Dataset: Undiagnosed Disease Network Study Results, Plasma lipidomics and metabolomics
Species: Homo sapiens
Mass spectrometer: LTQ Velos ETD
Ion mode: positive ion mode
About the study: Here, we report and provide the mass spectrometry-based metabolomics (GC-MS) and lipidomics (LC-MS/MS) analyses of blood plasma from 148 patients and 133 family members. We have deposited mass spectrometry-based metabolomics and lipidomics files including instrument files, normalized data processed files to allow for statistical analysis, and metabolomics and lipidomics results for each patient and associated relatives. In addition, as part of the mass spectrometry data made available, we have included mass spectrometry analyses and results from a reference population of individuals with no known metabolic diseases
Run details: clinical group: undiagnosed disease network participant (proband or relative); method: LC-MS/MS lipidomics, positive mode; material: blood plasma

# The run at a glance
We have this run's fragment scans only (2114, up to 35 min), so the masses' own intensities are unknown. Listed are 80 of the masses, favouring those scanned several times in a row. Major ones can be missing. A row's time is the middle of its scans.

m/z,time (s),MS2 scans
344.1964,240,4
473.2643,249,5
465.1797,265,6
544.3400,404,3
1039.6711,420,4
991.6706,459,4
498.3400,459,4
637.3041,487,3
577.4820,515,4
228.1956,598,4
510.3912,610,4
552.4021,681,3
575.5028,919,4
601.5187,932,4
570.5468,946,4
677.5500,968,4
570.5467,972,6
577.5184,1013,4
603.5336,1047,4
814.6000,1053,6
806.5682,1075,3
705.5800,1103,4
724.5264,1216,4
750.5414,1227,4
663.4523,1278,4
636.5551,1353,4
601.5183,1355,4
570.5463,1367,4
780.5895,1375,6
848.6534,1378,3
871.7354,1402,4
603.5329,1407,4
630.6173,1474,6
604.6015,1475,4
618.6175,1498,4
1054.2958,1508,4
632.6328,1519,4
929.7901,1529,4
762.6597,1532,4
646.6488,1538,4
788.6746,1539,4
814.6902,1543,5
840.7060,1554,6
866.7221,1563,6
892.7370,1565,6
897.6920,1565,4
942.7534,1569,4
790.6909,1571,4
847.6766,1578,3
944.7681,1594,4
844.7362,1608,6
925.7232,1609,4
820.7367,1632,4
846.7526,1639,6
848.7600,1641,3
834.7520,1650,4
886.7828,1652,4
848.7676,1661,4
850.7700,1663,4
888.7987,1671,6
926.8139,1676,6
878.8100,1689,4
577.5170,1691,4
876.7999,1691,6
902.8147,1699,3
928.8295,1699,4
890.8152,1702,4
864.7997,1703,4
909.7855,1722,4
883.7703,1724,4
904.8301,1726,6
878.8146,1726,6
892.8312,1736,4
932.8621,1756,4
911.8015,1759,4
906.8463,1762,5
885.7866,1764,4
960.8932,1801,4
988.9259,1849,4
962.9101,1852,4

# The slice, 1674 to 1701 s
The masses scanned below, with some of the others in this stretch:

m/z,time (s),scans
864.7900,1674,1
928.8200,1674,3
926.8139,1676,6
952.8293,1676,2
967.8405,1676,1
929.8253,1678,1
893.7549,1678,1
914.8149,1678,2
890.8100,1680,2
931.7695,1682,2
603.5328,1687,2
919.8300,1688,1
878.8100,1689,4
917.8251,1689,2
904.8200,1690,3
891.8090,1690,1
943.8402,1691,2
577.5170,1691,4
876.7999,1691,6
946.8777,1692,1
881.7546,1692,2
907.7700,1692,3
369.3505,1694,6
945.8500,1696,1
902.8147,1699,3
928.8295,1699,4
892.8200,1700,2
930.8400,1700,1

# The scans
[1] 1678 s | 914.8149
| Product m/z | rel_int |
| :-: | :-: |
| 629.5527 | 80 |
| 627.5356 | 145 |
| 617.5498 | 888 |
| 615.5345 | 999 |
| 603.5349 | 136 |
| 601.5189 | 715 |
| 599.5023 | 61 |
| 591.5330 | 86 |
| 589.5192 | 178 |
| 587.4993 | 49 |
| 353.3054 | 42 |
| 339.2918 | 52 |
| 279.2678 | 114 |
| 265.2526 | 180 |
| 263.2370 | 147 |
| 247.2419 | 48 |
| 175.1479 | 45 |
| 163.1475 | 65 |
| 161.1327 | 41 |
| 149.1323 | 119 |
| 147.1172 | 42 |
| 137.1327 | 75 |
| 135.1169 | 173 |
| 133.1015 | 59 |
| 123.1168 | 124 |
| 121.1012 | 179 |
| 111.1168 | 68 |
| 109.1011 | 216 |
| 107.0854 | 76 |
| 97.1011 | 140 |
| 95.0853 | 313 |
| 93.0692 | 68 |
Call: [M+NH4]+ of TG 55:4, C58H104O6 (rule-based lipid annotation).
Annotated peaks: 629.5527 = C41H73O4+; 627.5356 = C41H71O4+; 617.5498 = C40H73O4+; 615.5345 = C40H71O4+; 603.5349 = C39H71O4+; 601.5189 = C39H69O4+; 599.5023 = C39H67O4+; 591.5330 = C38H71O4+; 589.5192 = C38H69O4+; 353.3054 = C22H41O3+; 279.2678 = C19H35O+; 265.2526 = C18H33O+; 263.2370 = C18H31O+; 247.2419 = C18H31+; 175.1479 = C13H19+; 163.1475 = C12H19+; 161.1327 = C12H17+; 149.1323 = C11H17+; 147.1172 = C11H15+; 137.1327 = C10H17+; 135.1169 = C10H15+; 133.1015 = C10H13+; 123.1168 = C9H15+; 121.1012 = C9H13+; 111.1168 = C8H15+; 109.1011 = C8H13+; 107.0854 = C8H11+; 97.1011 = C7H13+; 95.0853 = C7H11+; 93.0692 = C7H9+

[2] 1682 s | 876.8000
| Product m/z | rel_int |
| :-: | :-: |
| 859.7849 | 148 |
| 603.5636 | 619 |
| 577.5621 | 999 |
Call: Ion formula C55H106NO6+; adduct and structure open. This scan alone may not settle the call.

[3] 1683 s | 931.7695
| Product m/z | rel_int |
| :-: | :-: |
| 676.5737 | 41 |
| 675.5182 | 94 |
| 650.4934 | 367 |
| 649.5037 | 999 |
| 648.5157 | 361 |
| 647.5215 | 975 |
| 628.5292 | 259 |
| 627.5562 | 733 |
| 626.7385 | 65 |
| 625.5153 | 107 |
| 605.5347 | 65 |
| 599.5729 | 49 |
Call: Ion formula C59H104NaO6+; adduct and structure open. This scan alone may not settle the call.

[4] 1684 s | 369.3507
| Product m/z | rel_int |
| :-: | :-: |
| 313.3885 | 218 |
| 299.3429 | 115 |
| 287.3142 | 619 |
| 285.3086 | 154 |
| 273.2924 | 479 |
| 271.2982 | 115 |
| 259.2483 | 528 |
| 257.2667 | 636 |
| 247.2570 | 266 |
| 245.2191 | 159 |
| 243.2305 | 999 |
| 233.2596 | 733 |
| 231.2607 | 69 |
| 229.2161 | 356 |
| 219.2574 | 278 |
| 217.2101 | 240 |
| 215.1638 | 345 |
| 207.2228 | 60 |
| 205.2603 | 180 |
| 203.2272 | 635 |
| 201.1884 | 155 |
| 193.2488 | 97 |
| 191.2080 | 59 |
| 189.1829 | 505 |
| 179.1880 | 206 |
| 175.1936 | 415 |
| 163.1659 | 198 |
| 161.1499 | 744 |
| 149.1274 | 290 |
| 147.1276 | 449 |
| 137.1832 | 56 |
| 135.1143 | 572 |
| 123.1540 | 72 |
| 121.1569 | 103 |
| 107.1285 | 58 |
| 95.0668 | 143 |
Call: Tentative composition C27H45+. This scan alone may not settle the call. Much of the strong signal is not assigned to this ion.

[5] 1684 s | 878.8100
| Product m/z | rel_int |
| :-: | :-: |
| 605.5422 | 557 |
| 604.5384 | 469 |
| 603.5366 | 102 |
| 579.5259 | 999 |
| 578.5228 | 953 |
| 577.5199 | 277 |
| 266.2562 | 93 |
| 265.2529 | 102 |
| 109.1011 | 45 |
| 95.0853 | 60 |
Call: Tentative composition C55H106NO6+. The selected precursor is its M+2 isotope peak.

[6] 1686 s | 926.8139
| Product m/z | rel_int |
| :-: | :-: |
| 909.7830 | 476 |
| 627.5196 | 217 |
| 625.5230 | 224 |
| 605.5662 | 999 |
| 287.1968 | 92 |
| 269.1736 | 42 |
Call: Tentative composition C59H108NO6+. This scan alone may not settle the call. Estimated probability 0.88.
Annotated peaks: 627.5196 = C40H69NO4+•; 605.5662 = C43H73O+; 269.1736 = C15H25O4+

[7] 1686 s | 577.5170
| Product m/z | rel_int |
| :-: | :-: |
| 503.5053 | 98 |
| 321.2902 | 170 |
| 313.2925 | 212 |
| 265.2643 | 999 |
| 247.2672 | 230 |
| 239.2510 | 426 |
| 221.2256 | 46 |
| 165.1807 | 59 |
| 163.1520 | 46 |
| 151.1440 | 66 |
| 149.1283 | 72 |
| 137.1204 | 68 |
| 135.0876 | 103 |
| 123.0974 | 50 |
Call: Ion formula C37H69O4+; adduct and structure open. This scan alone may not settle the call.

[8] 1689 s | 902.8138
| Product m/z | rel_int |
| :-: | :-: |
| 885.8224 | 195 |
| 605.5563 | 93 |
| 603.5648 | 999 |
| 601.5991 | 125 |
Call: Ion formula C57H108NO6+; adduct and structure open. Much of the strong signal is not assigned to this ion.

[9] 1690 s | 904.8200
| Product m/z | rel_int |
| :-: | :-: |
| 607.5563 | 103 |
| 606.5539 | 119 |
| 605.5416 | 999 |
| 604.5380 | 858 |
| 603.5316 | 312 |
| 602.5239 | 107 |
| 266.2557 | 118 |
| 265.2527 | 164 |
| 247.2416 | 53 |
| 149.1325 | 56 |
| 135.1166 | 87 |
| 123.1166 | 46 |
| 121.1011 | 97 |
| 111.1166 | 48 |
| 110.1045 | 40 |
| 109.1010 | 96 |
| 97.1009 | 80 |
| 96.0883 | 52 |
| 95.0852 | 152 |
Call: Tentative composition C57H108NO6+. The selected precursor is its M+2 isotope peak.

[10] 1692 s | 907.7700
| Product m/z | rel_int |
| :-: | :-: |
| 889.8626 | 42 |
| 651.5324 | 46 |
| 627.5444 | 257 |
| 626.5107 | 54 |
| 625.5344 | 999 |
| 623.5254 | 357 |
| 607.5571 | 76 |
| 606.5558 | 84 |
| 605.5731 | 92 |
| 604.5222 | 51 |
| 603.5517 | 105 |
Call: Ion formula C57H104NaO6+; adduct and structure open. This scan alone may not settle the call.

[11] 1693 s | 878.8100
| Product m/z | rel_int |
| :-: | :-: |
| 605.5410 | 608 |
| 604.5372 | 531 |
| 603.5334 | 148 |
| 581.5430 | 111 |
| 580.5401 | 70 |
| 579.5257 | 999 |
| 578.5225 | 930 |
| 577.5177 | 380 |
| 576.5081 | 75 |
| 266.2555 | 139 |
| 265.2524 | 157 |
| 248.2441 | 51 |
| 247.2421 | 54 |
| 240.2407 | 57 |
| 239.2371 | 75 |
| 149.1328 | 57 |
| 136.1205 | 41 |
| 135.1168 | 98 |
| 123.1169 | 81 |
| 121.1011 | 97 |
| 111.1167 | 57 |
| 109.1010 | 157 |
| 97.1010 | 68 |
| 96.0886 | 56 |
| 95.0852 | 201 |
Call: Tentative composition C55H106NO6+. The selected precursor is its M+2 isotope peak.

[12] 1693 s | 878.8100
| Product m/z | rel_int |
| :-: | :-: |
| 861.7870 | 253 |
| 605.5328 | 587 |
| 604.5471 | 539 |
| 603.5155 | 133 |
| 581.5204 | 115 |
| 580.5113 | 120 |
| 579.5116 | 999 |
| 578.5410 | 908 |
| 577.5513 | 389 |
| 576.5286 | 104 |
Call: Tentative composition C55H106NO6+. The selected precursor is its M+2 isotope peak.

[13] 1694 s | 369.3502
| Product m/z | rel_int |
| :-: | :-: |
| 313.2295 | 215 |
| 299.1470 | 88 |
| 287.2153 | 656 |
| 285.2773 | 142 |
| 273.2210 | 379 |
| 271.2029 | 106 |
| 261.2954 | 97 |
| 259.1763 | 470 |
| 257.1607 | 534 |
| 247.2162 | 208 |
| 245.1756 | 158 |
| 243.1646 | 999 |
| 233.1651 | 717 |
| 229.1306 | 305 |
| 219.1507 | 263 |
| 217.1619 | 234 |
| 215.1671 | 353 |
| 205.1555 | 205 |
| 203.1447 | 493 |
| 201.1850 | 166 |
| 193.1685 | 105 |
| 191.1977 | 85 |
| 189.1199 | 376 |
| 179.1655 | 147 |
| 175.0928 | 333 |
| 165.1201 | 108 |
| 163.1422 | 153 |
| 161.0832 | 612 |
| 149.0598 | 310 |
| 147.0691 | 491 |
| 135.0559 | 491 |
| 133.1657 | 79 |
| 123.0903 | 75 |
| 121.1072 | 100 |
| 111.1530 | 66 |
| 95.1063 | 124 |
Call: Tentative composition C27H45+. This scan alone may not settle the call. Much of the strong signal is not assigned to this ion.

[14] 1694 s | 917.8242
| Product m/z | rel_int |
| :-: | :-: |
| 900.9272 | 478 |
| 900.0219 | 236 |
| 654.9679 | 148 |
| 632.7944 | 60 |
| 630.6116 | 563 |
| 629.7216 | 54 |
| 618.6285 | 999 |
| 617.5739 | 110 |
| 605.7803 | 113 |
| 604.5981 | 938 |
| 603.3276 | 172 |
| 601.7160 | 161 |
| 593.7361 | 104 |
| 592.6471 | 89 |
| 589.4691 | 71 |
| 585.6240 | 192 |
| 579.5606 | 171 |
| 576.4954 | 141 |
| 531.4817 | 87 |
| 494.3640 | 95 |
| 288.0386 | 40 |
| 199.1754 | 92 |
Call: Tentative composition C57H109N2O6+. Another ion of the same compound would help confirm this.

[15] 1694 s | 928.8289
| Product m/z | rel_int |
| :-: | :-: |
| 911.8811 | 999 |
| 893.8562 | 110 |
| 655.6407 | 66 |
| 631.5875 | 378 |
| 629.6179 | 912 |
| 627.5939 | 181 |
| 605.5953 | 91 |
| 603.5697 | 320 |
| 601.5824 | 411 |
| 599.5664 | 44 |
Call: Tentative composition C59H110NO6+. This scan alone may not settle the call.

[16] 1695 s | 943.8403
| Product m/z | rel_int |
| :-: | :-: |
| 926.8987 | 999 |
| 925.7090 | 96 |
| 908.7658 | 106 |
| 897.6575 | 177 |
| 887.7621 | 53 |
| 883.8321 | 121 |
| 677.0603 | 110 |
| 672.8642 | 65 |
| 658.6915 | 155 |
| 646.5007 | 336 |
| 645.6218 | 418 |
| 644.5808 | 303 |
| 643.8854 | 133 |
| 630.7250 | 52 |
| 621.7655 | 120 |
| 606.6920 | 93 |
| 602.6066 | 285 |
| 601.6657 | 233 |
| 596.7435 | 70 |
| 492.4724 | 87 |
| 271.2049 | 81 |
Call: Tentative composition C59H111N2O6+. Another ion of the same compound would help confirm this.

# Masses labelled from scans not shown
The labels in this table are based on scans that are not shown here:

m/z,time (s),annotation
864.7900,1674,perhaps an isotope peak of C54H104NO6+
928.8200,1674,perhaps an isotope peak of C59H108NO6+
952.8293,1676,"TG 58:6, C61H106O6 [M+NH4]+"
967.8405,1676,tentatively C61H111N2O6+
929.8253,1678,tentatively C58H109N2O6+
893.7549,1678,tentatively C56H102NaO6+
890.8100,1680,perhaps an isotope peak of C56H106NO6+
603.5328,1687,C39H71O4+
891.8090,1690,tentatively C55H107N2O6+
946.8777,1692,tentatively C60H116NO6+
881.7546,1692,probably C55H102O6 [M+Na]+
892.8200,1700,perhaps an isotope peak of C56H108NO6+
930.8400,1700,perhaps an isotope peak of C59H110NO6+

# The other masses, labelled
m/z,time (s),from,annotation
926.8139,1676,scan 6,tentatively C59H108NO6+
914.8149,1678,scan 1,"TG 55:4, C58H104O6 [M+NH4]+"
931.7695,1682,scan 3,probably C59H104NaO6+
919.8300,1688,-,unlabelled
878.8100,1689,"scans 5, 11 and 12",perhaps an isotope peak of C55H106NO6+
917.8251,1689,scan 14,tentatively C57H109N2O6+
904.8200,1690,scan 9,perhaps an isotope peak of C57H108NO6+
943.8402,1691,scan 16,tentatively C59H111N2O6+
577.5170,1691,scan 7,probably C37H69O4+
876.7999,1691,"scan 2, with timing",probably [M+NH4]+ of the molecule that gives 881.7546 (C55H102O6)
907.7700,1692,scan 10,probably C57H104NaO6+
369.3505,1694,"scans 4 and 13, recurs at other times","tentatively C27H45+ (the spectrum may be mixed) (perhaps background, or a peak's tail)"
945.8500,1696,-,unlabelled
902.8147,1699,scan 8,probably C57H108NO6+ (the spectrum may be mixed)
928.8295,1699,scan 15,tentatively C59H110NO6+

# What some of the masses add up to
- At 1692 s, 2 masses probably come from one molecule, C55H102O6: 881.7546 [M+Na]+ and 876.7999 [M+NH4]+.